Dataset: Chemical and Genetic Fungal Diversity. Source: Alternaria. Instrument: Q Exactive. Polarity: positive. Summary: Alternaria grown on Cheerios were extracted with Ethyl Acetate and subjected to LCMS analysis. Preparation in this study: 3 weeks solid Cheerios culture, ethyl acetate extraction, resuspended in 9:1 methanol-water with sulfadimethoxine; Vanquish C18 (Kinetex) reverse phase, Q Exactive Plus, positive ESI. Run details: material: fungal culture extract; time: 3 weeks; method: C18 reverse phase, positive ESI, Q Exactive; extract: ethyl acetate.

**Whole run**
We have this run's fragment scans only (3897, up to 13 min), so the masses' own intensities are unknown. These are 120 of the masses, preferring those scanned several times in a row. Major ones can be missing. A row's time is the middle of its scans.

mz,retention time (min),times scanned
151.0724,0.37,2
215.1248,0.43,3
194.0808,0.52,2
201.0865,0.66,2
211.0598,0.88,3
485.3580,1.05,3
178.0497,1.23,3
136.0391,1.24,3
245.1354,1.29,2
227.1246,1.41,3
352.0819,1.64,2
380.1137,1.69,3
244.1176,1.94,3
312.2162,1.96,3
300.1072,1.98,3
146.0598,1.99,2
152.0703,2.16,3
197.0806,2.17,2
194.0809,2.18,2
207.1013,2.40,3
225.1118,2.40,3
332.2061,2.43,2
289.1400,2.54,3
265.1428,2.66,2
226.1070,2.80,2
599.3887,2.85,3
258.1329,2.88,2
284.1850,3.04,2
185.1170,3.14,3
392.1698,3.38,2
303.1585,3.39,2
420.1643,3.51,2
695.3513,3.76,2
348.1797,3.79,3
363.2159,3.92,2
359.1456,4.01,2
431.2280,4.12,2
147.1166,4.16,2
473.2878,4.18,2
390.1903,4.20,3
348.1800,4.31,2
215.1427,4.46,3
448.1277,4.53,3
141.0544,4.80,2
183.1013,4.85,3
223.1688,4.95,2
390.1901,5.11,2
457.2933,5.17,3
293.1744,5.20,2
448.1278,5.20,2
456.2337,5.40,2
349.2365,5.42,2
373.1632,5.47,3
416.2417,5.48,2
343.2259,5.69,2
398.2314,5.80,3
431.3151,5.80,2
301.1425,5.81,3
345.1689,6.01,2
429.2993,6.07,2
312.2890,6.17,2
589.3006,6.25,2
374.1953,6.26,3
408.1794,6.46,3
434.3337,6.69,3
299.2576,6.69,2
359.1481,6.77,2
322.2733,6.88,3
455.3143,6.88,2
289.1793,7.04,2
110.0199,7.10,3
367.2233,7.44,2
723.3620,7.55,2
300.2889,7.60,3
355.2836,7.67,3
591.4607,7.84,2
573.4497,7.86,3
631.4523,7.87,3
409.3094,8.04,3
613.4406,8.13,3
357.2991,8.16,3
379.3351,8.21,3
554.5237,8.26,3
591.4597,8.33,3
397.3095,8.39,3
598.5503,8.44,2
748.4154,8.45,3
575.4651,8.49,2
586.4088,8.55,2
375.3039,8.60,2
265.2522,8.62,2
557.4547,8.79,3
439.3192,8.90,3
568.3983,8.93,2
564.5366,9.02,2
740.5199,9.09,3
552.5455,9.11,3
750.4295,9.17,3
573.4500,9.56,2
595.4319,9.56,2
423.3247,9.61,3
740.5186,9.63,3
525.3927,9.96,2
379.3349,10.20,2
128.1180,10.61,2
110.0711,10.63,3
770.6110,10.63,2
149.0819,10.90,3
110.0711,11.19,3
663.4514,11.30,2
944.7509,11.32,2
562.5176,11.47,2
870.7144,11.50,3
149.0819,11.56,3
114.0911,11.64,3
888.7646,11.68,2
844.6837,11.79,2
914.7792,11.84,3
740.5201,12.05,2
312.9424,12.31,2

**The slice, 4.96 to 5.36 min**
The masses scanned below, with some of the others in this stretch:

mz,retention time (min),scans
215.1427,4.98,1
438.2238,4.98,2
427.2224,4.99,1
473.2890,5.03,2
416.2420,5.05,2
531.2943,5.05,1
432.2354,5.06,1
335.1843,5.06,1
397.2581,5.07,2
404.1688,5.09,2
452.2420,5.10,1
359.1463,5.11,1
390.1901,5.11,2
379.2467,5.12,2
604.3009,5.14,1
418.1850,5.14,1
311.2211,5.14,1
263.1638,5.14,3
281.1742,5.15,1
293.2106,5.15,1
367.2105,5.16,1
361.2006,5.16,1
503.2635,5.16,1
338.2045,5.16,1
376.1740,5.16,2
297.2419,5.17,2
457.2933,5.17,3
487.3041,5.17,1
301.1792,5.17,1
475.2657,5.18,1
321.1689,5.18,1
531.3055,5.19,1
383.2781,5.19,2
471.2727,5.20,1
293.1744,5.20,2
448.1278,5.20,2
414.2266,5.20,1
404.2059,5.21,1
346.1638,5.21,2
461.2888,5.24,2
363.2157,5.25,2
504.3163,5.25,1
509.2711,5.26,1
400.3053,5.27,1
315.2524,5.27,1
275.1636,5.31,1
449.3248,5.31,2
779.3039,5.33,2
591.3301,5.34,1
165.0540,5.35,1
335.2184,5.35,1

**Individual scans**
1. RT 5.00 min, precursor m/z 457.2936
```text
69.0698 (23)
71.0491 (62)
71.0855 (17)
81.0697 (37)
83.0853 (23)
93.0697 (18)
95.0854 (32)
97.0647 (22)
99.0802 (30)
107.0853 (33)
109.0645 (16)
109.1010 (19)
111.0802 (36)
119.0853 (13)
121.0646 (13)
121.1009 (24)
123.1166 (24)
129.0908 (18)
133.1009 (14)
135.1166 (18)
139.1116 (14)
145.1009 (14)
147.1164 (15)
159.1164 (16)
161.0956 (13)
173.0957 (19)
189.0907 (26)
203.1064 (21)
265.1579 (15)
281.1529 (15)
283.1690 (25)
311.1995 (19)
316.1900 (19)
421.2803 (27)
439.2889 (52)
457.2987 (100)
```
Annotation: Low-mass fragments fit 159.1164 C12H15+, 145.1009 C11H13+, 139.1116 C9H15O+, 135.1166 C10H15+, 129.0908 C7H13O2+, 123.1166 C9H15+, 121.0646 C8H9O+, 119.0853 C9H11+, 111.0802 C7H11O+, 109.1010 C8H13+, 109.0645 C7H9O+, 107.0853 C8H11+, 99.0802 C6H11O+, 97.0647 C6H9O+, 95.0854 C7H11+, 93.0697 C7H9+, 83.0853 C6H11+, 81.0697 C6H9+, 71.0855 C5H11+, 71.0491 C4H7O+, 69.0698 C5H9+.

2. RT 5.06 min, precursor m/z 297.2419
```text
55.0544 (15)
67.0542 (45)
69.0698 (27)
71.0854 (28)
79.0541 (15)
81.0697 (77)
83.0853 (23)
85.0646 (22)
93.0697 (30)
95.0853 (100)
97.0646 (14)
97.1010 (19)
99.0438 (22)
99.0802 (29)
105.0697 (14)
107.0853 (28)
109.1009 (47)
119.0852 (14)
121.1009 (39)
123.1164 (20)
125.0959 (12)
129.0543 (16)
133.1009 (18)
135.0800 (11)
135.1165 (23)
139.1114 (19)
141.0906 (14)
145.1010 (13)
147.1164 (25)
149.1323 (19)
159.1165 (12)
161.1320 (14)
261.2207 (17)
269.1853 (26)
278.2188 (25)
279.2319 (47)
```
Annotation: Tentatively the lipid FA 18:1;O2 (C18H34O4, [M+H-H2O]+).
Peaks:
m/z 55.0544 C4H7+
m/z 67.0542 C5H7+
m/z 69.0698 C5H9+
m/z 71.0854 C5H11+
m/z 79.0541 C6H7+
m/z 81.0697 C6H9+
m/z 83.0853 C6H11+
m/z 85.0646 C5H9O+
m/z 93.0697 C7H9+
m/z 95.0853 C7H11+
m/z 97.0646 C6H9O+
m/z 97.1010 C7H13+
m/z 99.0438 C5H7O2+
m/z 99.0802 C6H11O+
m/z 105.0697 C8H9+
m/z 107.0853 C8H11+
m/z 109.1009 C8H13+
m/z 119.0852 C9H11+
m/z 123.1164 C9H15+
m/z 125.0959 C8H13O+
m/z 129.0543 C6H9O3+
m/z 135.0800 C9H11O+
m/z 135.1165 C10H15+
m/z 139.1114 C9H15O+
m/z 141.0906 C8H13O2+
m/z 145.1010 C11H13+
m/z 149.1323 C11H17+
m/z 159.1165 C12H15+
m/z 161.1320 C12H17+
m/z 261.2207 C18H29O+ loss of 2 H2O
m/z 279.2319 C18H31O2+ loss of H2O

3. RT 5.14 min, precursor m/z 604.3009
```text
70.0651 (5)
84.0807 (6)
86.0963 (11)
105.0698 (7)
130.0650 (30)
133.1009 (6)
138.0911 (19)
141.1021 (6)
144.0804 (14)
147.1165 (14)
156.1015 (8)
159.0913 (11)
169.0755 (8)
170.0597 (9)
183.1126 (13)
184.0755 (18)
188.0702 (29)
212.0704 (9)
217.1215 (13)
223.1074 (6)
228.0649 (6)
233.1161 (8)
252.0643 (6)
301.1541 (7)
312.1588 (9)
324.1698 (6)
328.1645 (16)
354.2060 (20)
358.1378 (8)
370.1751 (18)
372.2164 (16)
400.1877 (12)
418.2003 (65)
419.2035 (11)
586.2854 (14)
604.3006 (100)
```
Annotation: Low-mass fragments fit 159.0913 C10H11N2+, 156.1015 C8H14NO2+, 144.0804 C10H10N+, 141.1021 C7H13N2O+, 138.0911 C8H12NO+, 130.0650 C9H8N+, 105.0698 C8H9+, 86.0963 C5H12N+, 84.0807 C5H10N+, 70.0651 C4H8N+. Tentative formulas, best first: C34H42N3O7+, score 0.14.

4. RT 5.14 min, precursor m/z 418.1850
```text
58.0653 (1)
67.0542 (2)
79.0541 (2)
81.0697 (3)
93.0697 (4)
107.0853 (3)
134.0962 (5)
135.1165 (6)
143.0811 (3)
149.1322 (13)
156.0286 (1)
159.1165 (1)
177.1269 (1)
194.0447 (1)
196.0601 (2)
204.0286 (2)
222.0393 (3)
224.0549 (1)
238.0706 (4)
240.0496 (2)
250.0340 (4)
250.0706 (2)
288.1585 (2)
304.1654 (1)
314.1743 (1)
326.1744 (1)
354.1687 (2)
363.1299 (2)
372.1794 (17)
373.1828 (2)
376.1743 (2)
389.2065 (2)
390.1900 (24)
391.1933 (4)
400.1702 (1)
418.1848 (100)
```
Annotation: Ion formula C22H28NO7+; adduct and structure open.
Peaks:
m/z 58.0653 C3H8N+
m/z 67.0542 C5H7+
m/z 79.0541 C6H7+
m/z 81.0697 C6H9+
m/z 93.0697 C7H9+
m/z 107.0853 C8H11+
m/z 134.0962 C9H12N+
m/z 135.1165 C10H15+
m/z 149.1322 C11H17+
m/z 156.0286 C6H6NO4+
m/z 159.1165 C12H15+
m/z 177.1269 C12H17O+
m/z 194.0447 C9H8NO4+
m/z 196.0601 C9H10NO4+
m/z 204.0286 C10H6NO4+
m/z 222.0393 C10H8NO5+
m/z 224.0549 C10H10NO5+
m/z 238.0706 C11H12NO5+
m/z 240.0496 C10H10NO6+
m/z 250.0340 C11H8NO6+
m/z 250.0706 C12H12NO5+
m/z 288.1585 C17H22NO3+
m/z 314.1743 C19H24NO3+
m/z 326.1744 C20H24NO3+ loss of C2H4O4
m/z 354.1687 C21H24NO4+ loss of CH2O2 + H2O
m/z 372.1794 C21H26NO5+ loss of CH2O2
m/z 376.1743 C20H26NO6+ loss of C2H2O
m/z 390.1900 C21H28NO6+ loss of CO
m/z 418.1848 C22H28NO7+ precursor

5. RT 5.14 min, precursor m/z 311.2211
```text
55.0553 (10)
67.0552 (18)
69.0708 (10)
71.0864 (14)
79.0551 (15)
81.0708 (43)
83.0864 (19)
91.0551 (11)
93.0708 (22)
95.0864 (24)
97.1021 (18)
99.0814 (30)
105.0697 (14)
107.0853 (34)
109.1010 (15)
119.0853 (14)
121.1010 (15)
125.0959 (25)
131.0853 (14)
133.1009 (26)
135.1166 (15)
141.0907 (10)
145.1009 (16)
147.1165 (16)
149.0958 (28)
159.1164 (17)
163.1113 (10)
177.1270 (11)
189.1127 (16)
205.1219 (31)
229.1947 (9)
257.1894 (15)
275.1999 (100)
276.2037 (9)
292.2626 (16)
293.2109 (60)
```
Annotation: Ion formula C18H31O4+; adduct and structure open. Likely class: Fatty Acyls.
Peaks:
m/z 105.0697 C8H9+
m/z 107.0853 C8H11+
m/z 109.1010 C8H13+
m/z 119.0853 C9H11+
m/z 125.0959 C8H13O+
m/z 131.0853 C10H11+
m/z 135.1166 C10H15+
m/z 141.0907 C8H13O2+
m/z 145.1009 C11H13+
m/z 149.0958 C10H13O+
m/z 159.1164 C12H15+
m/z 163.1113 C11H15O+
m/z 177.1270 C12H17O+
m/z 189.1127 C9H17O4+
m/z 229.1947 C17H25+
m/z 257.1894 C18H25O+ loss of 3 H2O
m/z 275.1999 C18H27O2+ loss of 2 H2O
m/z 293.2109 C18H29O3+ loss of H2O

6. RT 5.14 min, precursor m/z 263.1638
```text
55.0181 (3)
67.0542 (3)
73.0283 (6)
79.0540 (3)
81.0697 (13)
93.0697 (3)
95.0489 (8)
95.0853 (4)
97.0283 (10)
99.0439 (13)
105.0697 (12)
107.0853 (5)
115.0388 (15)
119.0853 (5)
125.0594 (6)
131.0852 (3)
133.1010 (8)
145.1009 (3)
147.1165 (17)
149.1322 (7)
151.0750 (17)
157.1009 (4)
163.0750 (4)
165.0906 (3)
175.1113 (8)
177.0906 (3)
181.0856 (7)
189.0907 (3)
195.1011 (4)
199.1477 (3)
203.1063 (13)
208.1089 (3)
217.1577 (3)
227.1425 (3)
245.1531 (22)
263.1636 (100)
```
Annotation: Ion formula C16H23O3+; adduct and structure open.
Peaks:
m/z 55.0181 C3H3O+
m/z 67.0542 C5H7+
m/z 73.0283 C3H5O2+
m/z 79.0540 C6H7+
m/z 81.0697 C6H9+
m/z 93.0697 C7H9+
m/z 95.0489 C6H7O+
m/z 95.0853 C7H11+
m/z 97.0283 C5H5O2+
m/z 99.0439 C5H7O2+
m/z 105.0697 C8H9+
m/z 107.0853 C8H11+
m/z 115.0388 C5H7O3+
m/z 119.0853 C9H11+
m/z 125.0594 C7H9O2+
m/z 131.0852 C10H11+
m/z 145.1009 C11H13+
m/z 149.1322 C11H17+
m/z 151.0750 C9H11O2+
m/z 157.1009 C12H13+
m/z 163.0750 C10H11O2+
m/z 165.0906 C10H13O2+ loss of C6H10O
m/z 175.1113 C12H15O+ loss of C4H8O2
m/z 177.0906 C11H13O2+ loss of C5H10O
m/z 181.0856 C10H13O3+ loss of C6H10
m/z 189.0907 C12H13O2+ loss of C4H10O
m/z 195.1011 C11H15O3+ loss of C5H8
m/z 199.1477 C15H19+ loss of CH2O2 + H2O
m/z 203.1063 C13H15O2+ loss of C3H8O
m/z 208.1089 C12H16O3+•
m/z 217.1577 C15H21O+ loss of CH2O2
m/z 227.1425 C16H19O+ loss of 2 H2O
m/z 245.1531 C16H21O2+ loss of H2O
m/z 263.1636 C16H23O3+ precursor

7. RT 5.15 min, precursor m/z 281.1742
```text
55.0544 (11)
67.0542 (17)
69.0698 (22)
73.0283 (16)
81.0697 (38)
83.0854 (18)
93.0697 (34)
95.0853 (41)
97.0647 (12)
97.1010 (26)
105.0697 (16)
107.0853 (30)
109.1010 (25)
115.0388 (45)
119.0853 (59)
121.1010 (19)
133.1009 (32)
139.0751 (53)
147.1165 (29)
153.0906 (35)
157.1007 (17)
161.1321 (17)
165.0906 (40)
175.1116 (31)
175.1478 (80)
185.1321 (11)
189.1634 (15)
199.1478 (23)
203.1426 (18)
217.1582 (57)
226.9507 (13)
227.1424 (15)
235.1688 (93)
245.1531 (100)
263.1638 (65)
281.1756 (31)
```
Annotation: Likely formula C16H24O4 ([M+H]+, ion C16H25O4+).
Possible structures for C16H24O4 [M+H]+ (probability):
CC1CCCC=CC2CC(O)CC2C(O)C=CC(=O)O1, p=24%
CC12CCC3C(C)(C(=O)O)CCCC3(C)C1CC(=O)O2, p=3%
not listed, p=73%
Peaks:
m/z 55.0544 C4H7+
m/z 67.0542 C5H7+
m/z 69.0698 C5H9+
m/z 73.0283 C3H5O2+
m/z 81.0697 C6H9+
m/z 83.0854 C6H11+
m/z 93.0697 C7H9+
m/z 95.0853 C7H11+
m/z 97.0647 C6H9O+
m/z 97.1010 C7H13+
m/z 105.0697 C8H9+
m/z 107.0853 C8H11+
m/z 109.1010 C8H13+
m/z 115.0388 C5H7O3+
m/z 119.0853 C9H11+
m/z 139.0751 C8H11O2+
m/z 153.0906 C9H13O2+
m/z 161.1321 C12H17+
m/z 165.0906 C10H13O2+
m/z 175.1116 C12H15O+
m/z 175.1478 C13H19+
m/z 185.1321 C14H17+
m/z 189.1634 C14H21+ loss of C2H4O4
m/z 199.1478 C15H19+
m/z 203.1426 C14H19O+ loss of C2H6O3
m/z 217.1582 C15H21O+ loss of CH2O2 + H2O
m/z 227.1424 C16H19O+ loss of 3 H2O
m/z 235.1688 C15H23O2+ loss of CH2O2
m/z 245.1531 C16H21O2+ loss of 2 H2O
m/z 263.1638 C16H23O3+ loss of H2O
m/z 281.1756 C16H25O4+ precursor

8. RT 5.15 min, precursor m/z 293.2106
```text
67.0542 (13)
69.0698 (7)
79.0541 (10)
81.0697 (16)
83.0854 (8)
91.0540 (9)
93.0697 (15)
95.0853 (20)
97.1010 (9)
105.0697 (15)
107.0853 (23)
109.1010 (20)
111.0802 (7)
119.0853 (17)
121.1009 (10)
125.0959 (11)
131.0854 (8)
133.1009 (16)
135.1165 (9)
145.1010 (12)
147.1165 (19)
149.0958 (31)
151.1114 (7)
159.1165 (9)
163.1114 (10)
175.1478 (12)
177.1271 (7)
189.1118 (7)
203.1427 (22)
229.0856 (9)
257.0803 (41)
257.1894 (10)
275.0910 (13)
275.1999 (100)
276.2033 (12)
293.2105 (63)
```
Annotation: Ion formula C18H29O3+; adduct and structure open.
Peaks:
m/z 67.0542 C5H7+
m/z 69.0698 C5H9+
m/z 79.0541 C6H7+
m/z 81.0697 C6H9+
m/z 83.0854 C6H11+
m/z 91.0540 C7H7+
m/z 93.0697 C7H9+
m/z 95.0853 C7H11+
m/z 97.1010 C7H13+
m/z 105.0697 C8H9+
m/z 107.0853 C8H11+
m/z 109.1010 C8H13+
m/z 111.0802 C7H11O+
m/z 119.0853 C9H11+
m/z 125.0959 C8H13O+
m/z 131.0854 C10H11+
m/z 135.1165 C10H15+
m/z 145.1010 C11H13+
m/z 149.0958 C10H13O+
m/z 151.1114 C10H15O+
m/z 159.1165 C12H15+
m/z 163.1114 C11H15O+
m/z 175.1478 C13H19+
m/z 177.1271 C12H17O+
m/z 203.1427 C14H19O+ loss of C4H10O2
m/z 257.1894 C18H25O+ loss of 2 H2O
m/z 275.1999 C18H27O2+ loss of H2O
m/z 293.2105 C18H29O3+ precursor

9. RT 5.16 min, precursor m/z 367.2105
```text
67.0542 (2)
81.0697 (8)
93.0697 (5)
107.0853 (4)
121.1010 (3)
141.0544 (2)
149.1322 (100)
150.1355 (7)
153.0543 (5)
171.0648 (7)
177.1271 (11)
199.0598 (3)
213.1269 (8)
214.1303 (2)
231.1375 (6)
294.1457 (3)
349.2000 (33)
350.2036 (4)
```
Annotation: Ion formula C20H31O6+; adduct and structure open.
Peaks:
m/z 81.0697 C6H9+
m/z 93.0697 C7H9+
m/z 107.0853 C8H11+
m/z 149.1322 C11H17+
m/z 153.0543 C8H9O3+
m/z 171.0648 C8H11O4+
m/z 177.1271 C12H17O+
m/z 231.1375 C15H19O2+
m/z 349.2000 C20H29O5+ loss of H2O

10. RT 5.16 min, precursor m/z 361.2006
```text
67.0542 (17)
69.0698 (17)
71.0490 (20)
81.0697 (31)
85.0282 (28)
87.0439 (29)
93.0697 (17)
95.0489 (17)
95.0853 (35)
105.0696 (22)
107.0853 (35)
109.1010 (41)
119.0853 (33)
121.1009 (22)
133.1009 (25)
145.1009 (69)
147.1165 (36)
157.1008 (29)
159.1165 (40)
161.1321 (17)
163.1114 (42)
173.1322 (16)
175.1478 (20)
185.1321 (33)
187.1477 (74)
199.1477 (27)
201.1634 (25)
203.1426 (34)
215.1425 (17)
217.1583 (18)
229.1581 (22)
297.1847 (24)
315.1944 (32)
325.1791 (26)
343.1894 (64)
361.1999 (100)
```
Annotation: Ion formula C21H29O5+; adduct and structure open.
Peaks:
m/z 67.0542 C5H7+
m/z 69.0698 C5H9+
m/z 71.0490 C4H7O+
m/z 81.0697 C6H9+
m/z 85.0282 C4H5O2+
m/z 87.0439 C4H7O2+
m/z 93.0697 C7H9+
m/z 95.0489 C6H7O+
m/z 95.0853 C7H11+
m/z 105.0696 C8H9+
m/z 107.0853 C8H11+
m/z 109.1010 C8H13+
m/z 119.0853 C9H11+
m/z 145.1009 C11H13+
m/z 157.1008 C12H13+
m/z 159.1165 C12H15+
m/z 161.1321 C12H17+
m/z 163.1114 C11H15O+
m/z 173.1322 C13H17+
m/z 175.1478 C13H19+
m/z 185.1321 C14H17+
m/z 187.1477 C14H19+
m/z 199.1477 C15H19+
m/z 201.1634 C15H21+
m/z 203.1426 C14H19O+
m/z 215.1425 C15H19O+
m/z 217.1583 C15H21O+
m/z 229.1581 C16H21O+
m/z 297.1847 C20H25O2+ loss of CH2O2 + H2O
m/z 315.1944 C20H27O3+ loss of CH2O2
m/z 325.1791 C21H25O3+ loss of 2 H2O
m/z 343.1894 C21H27O4+ loss of H2O
m/z 361.1999 C21H29O5+ precursor

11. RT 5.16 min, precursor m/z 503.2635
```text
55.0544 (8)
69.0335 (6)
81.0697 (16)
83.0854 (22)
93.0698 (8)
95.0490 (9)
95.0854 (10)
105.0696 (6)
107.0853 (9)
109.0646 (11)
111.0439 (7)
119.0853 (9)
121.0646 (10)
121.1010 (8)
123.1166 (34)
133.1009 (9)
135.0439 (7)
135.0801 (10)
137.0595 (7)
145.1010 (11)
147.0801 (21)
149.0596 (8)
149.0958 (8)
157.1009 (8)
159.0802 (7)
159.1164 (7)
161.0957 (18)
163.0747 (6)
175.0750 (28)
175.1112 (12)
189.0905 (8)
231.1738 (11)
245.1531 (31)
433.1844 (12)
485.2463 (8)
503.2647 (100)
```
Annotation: Tentative composition C28H39O8+. This scan alone may not settle the call.
Peaks:
m/z 55.0544 C4H7+
m/z 69.0335 C4H5O+
m/z 81.0697 C6H9+
m/z 83.0854 C6H11+
m/z 93.0698 C7H9+
m/z 95.0490 C6H7O+
m/z 95.0854 C7H11+
m/z 105.0696 C8H9+
m/z 107.0853 C8H11+
m/z 109.0646 C7H9O+
m/z 111.0439 C6H7O2+
m/z 119.0853 C9H11+
m/z 121.0646 C8H9O+
m/z 123.1166 C9H15+
m/z 135.0439 C8H7O2+
m/z 135.0801 C9H11O+
m/z 137.0595 C8H9O2+
m/z 145.1010 C11H13+
m/z 147.0801 C10H11O+
m/z 149.0596 C9H9O2+
m/z 149.0958 C10H13O+
m/z 157.1009 C12H13+
m/z 159.0802 C11H11O+
m/z 159.1164 C12H15+
m/z 161.0957 C11H13O+
m/z 163.0747 C10H11O2+
m/z 175.0750 C11H11O2+
m/z 175.1112 C12H15O+
m/z 189.0905 C12H13O2+
m/z 231.1738 C16H23O+
m/z 245.1531 C16H21O2+
m/z 433.1844 C23H29O8+ loss of C5H10
m/z 503.2647 C28H39O8+ precursor

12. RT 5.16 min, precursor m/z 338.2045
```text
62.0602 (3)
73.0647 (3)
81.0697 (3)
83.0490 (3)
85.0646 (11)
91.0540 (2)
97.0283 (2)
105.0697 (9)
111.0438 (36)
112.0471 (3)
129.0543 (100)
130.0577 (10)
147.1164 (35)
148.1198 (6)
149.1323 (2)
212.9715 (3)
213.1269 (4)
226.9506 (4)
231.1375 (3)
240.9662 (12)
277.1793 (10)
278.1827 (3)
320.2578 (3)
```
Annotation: Low-mass fragments fit 129.0543 C6H9O3+, 111.0438 C6H7O2+, 105.0697 C8H9+, 85.0646 C5H9O+.

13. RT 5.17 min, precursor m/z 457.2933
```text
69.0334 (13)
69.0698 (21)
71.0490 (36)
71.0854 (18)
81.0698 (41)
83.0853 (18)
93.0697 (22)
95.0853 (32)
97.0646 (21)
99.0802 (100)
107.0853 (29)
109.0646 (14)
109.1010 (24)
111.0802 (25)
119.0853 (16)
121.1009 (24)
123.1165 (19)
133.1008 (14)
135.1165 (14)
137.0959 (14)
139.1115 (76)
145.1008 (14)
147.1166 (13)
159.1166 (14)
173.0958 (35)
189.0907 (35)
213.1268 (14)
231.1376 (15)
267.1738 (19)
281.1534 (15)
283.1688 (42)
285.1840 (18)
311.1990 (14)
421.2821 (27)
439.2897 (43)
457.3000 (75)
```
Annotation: Low-mass fragments fit 159.1166 C12H15+, 145.1008 C11H13+, 139.1115 C9H15O+, 137.0959 C9H13O+, 135.1165 C10H15+, 123.1165 C9H15+, 119.0853 C9H11+, 111.0802 C7H11O+, 109.1010 C8H13+, 109.0646 C7H9O+, 107.0853 C8H11+, 99.0802 C6H11O+, 97.0646 C6H9O+, 95.0853 C7H11+, 93.0697 C7H9+, 83.0853 C6H11+, 81.0698 C6H9+, 71.0854 C5H11+, 71.0490 C4H7O+, 69.0698 C5H9+, 69.0334 C4H5O+.

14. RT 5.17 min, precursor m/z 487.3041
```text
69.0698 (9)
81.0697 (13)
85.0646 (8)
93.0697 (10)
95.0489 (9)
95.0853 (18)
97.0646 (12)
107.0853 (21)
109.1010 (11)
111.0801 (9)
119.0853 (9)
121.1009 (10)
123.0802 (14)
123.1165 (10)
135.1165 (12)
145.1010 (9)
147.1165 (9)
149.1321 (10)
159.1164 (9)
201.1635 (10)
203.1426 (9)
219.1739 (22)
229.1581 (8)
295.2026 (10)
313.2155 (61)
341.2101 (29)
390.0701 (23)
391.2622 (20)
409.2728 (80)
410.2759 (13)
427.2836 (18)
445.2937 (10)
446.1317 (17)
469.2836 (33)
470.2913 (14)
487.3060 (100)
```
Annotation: Likely formula C29H42O6 ([M+H]+, ion C29H43O6+). This scan alone may not settle the call.
Peaks:
m/z 69.0698 C5H9+
m/z 81.0697 C6H9+
m/z 85.0646 C5H9O+
m/z 93.0697 C7H9+
m/z 95.0489 C6H7O+
m/z 95.0853 C7H11+
m/z 97.0646 C6H9O+
m/z 107.0853 C8H11+
m/z 109.1010 C8H13+
m/z 111.0801 C7H11O+
m/z 119.0853 C9H11+
m/z 123.0802 C8H11O+
m/z 123.1165 C9H15+
m/z 135.1165 C10H15+
m/z 145.1010 C11H13+
m/z 149.1321 C11H17+
m/z 159.1164 C12H15+
m/z 201.1635 C15H21+
m/z 203.1426 C14H19O+
m/z 219.1739 C15H23O+
m/z 229.1581 C16H21O+
m/z 313.2155 C21H29O2+
m/z 341.2101 C22H29O3+
m/z 391.2622 C27H35O2+
m/z 409.2728 C27H37O3+ loss of C2H6O3
m/z 427.2836 C27H39O4+ loss of C2H4O2
m/z 445.2937 C27H41O5+ loss of C2H2O
m/z 487.3060 C29H43O6+ precursor

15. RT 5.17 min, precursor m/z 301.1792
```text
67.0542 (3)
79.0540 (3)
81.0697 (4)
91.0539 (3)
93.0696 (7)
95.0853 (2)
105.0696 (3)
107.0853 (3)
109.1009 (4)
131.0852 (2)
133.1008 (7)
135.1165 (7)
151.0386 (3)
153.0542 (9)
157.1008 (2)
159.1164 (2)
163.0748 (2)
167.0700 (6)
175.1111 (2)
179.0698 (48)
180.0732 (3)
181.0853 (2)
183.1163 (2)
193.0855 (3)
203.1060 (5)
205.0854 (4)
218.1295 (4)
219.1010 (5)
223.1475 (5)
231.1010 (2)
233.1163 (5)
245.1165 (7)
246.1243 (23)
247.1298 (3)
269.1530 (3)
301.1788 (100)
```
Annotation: Ion formula C19H25O3+; adduct and structure open.
Peaks:
m/z 67.0542 C5H7+
m/z 79.0540 C6H7+
m/z 81.0697 C6H9+
m/z 91.0539 C7H7+
m/z 93.0696 C7H9+
m/z 105.0696 C8H9+
m/z 107.0853 C8H11+
m/z 109.1009 C8H13+
m/z 135.1165 C10H15+
m/z 151.0386 C8H7O3+
m/z 153.0542 C8H9O3+
m/z 159.1164 C12H15+
m/z 167.0700 C9H11O3+
m/z 179.0698 C10H11O3+
m/z 181.0853 C10H13O3+
m/z 193.0855 C11H13O3+
m/z 203.1060 C13H15O2+ loss of C6H10O
m/z 205.0854 C12H13O3+ loss of C7H12
m/z 219.1010 C13H15O3+ loss of C6H10
m/z 223.1475 C17H19+ loss of C2H6O3
m/z 231.1010 C14H15O3+ loss of C5H10
m/z 233.1163 C14H17O3+ loss of C5H8
m/z 245.1165 C15H17O3+ loss of C4H8
m/z 246.1243 C15H18O3+•
m/z 269.1530 C18H21O2+ loss of CH4O
m/z 301.1788 C19H25O3+ precursor

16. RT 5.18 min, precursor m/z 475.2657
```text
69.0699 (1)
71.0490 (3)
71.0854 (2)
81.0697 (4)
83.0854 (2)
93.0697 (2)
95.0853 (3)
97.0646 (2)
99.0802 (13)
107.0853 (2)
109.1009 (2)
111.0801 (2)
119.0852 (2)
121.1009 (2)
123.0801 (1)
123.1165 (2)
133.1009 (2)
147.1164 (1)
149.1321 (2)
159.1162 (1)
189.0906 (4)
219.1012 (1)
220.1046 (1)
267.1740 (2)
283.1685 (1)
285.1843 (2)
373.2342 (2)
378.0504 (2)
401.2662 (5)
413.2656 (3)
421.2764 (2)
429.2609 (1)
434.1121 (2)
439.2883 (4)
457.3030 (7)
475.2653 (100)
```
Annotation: Tentative composition C25H40NaO7+.
Peaks:
m/z 69.0699 C5H9+
m/z 71.0490 C4H7O+
m/z 71.0854 C5H11+
m/z 81.0697 C6H9+
m/z 83.0854 C6H11+
m/z 93.0697 C7H9+
m/z 95.0853 C7H11+
m/z 97.0646 C6H9O+
m/z 99.0802 C6H11O+
m/z 107.0853 C8H11+
m/z 109.1009 C8H13+
m/z 111.0801 C7H11O+
m/z 119.0852 C9H11+
m/z 123.0801 C8H11O+
m/z 123.1165 C9H15+
m/z 149.1321 C11H17+
m/z 159.1162 C12H15+
m/z 189.0906 C12H13O2+
m/z 219.1012 C13H15O3+
m/z 285.1843 C19H25O2+
m/z 373.2342 C21H34NaO4+
m/z 401.2662 C23H38NaO4+ loss of C2H2O3
m/z 413.2656 C24H38NaO4+ loss of CH2O3
m/z 429.2609 C24H38NaO5+ loss of CH2O2
m/z 475.2653 C25H40NaO7+ precursor

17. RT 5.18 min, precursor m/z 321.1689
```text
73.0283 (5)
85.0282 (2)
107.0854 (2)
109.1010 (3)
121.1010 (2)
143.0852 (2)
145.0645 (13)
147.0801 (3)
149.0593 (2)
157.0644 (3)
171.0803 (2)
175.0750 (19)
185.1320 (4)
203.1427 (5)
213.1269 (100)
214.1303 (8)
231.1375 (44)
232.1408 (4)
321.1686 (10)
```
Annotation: Likely formula C18H24O5 ([M+H]+, ion C18H25O5+).
Peaks:
m/z 73.0283 C3H5O2+
m/z 145.0645 C10H9O+
m/z 175.0750 C11H11O2+
m/z 203.1427 C14H19O+
m/z 213.1269 C15H17O+
m/z 231.1375 C15H19O2+ loss of C3H6O3
m/z 321.1686 C18H25O5+ precursor

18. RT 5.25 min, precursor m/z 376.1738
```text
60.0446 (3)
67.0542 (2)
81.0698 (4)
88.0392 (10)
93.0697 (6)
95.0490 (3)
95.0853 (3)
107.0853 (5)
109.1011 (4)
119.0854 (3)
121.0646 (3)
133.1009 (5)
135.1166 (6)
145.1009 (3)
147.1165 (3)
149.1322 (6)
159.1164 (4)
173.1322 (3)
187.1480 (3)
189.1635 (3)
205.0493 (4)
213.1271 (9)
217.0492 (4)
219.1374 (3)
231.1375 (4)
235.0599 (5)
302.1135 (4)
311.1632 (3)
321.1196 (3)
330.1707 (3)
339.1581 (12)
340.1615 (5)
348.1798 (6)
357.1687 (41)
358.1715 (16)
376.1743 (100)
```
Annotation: Tentative composition C20H26NO6+. This scan alone may not settle the call.

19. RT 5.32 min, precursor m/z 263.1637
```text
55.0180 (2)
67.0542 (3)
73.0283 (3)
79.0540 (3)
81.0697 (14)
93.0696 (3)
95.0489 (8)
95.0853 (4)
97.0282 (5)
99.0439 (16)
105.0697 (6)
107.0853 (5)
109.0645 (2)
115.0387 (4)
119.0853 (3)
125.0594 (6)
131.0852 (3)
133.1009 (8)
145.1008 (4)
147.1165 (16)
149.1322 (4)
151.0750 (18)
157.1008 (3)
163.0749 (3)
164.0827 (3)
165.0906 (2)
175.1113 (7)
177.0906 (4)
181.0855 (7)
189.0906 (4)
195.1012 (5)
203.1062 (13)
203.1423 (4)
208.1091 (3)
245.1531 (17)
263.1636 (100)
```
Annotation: Likely formula C16H22O3 ([M+H]+, ion C16H23O3+).
Peaks:
m/z 55.0180 C3H3O+
m/z 67.0542 C5H7+
m/z 73.0283 C3H5O2+
m/z 79.0540 C6H7+
m/z 81.0697 C6H9+
m/z 93.0696 C7H9+
m/z 95.0489 C6H7O+
m/z 95.0853 C7H11+
m/z 97.0282 C5H5O2+
m/z 99.0439 C5H7O2+
m/z 105.0697 C8H9+
m/z 107.0853 C8H11+
m/z 109.0645 C7H9O+
m/z 115.0387 C5H7O3+
m/z 119.0853 C9H11+
m/z 125.0594 C7H9O2+
m/z 131.0852 C10H11+
m/z 145.1008 C11H13+
m/z 149.1322 C11H17+
m/z 151.0750 C9H11O2+
m/z 157.1008 C12H13+
m/z 163.0749 C10H11O2+
m/z 164.0827 C10H12O2+•
m/z 165.0906 C10H13O2+ loss of C6H10O
m/z 175.1113 C12H15O+ loss of C4H8O2
m/z 177.0906 C11H13O2+ loss of C5H10O
m/z 181.0855 C10H13O3+ loss of C6H10
m/z 189.0906 C12H13O2+ loss of C4H10O
m/z 195.1012 C11H15O3+ loss of C5H8
m/z 203.1062 C13H15O2+ loss of C3H8O
m/z 203.1423 C14H19O+ loss of C2H4O2
m/z 208.1091 C12H16O3+•
m/z 245.1531 C16H21O2+ loss of H2O
m/z 263.1636 C16H23O3+ precursor

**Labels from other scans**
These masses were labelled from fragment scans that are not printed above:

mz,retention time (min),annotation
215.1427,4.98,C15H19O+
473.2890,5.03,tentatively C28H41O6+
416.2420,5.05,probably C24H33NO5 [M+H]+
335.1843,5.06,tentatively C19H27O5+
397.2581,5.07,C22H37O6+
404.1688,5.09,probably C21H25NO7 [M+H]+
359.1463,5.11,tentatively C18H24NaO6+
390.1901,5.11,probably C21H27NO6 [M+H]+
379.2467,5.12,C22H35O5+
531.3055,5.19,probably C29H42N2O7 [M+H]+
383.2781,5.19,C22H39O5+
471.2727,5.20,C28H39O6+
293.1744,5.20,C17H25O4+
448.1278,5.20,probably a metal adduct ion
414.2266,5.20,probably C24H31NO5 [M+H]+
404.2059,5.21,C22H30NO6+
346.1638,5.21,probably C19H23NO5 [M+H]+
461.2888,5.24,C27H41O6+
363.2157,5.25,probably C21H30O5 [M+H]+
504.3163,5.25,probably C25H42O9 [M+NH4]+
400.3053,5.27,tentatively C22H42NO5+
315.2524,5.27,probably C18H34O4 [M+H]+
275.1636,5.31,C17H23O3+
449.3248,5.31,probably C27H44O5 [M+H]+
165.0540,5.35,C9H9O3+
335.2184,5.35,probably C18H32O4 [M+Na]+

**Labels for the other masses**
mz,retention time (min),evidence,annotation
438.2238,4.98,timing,probably [M+Na]+ of the molecule that gives 416.2420 (C24H33NO5)
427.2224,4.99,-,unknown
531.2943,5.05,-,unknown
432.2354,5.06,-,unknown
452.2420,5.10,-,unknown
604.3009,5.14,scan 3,unknown
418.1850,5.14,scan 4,C22H28NO7+
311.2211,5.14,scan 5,C18H31O4+
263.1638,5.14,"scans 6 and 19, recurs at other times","probably C16H22O3 [M+H]+ (perhaps background, or a peak's tail)"
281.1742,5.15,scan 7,probably C16H24O4 [M+H]+
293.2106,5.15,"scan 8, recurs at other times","C18H29O3+ (perhaps background, or a peak's tail)"
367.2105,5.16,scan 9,C20H31O6+
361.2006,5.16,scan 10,C21H29O5+
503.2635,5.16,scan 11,tentatively C28H39O8+
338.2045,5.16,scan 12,unknown
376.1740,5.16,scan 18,tentatively C20H26NO6+
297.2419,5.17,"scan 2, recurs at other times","tentatively FA 18:1;O2, C18H34O4 [M+H-H2O]+ (perhaps background, or a peak's tail)"
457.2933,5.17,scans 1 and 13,unknown
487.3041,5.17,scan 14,probably C29H42O6 [M+H]+
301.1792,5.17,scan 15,C19H25O3+
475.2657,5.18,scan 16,tentatively C25H40NaO7+
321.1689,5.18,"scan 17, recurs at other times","probably C18H24O5 [M+H]+ (perhaps background, or a peak's tail)"
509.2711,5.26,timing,probably [M+Na]+ of the molecule that gives 504.3163 (C25H42O9)
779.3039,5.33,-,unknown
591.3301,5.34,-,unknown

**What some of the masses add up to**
- At 5.05 min, 2 masses probably come from one molecule, C24H33NO5: 416.2420 [M+H]+ and 438.2238 [M+Na]+.
- At 5.25 min, 2 masses probably come from one molecule, C25H42O9: 504.3163 [M+NH4]+ and 509.2711 [M+Na]+.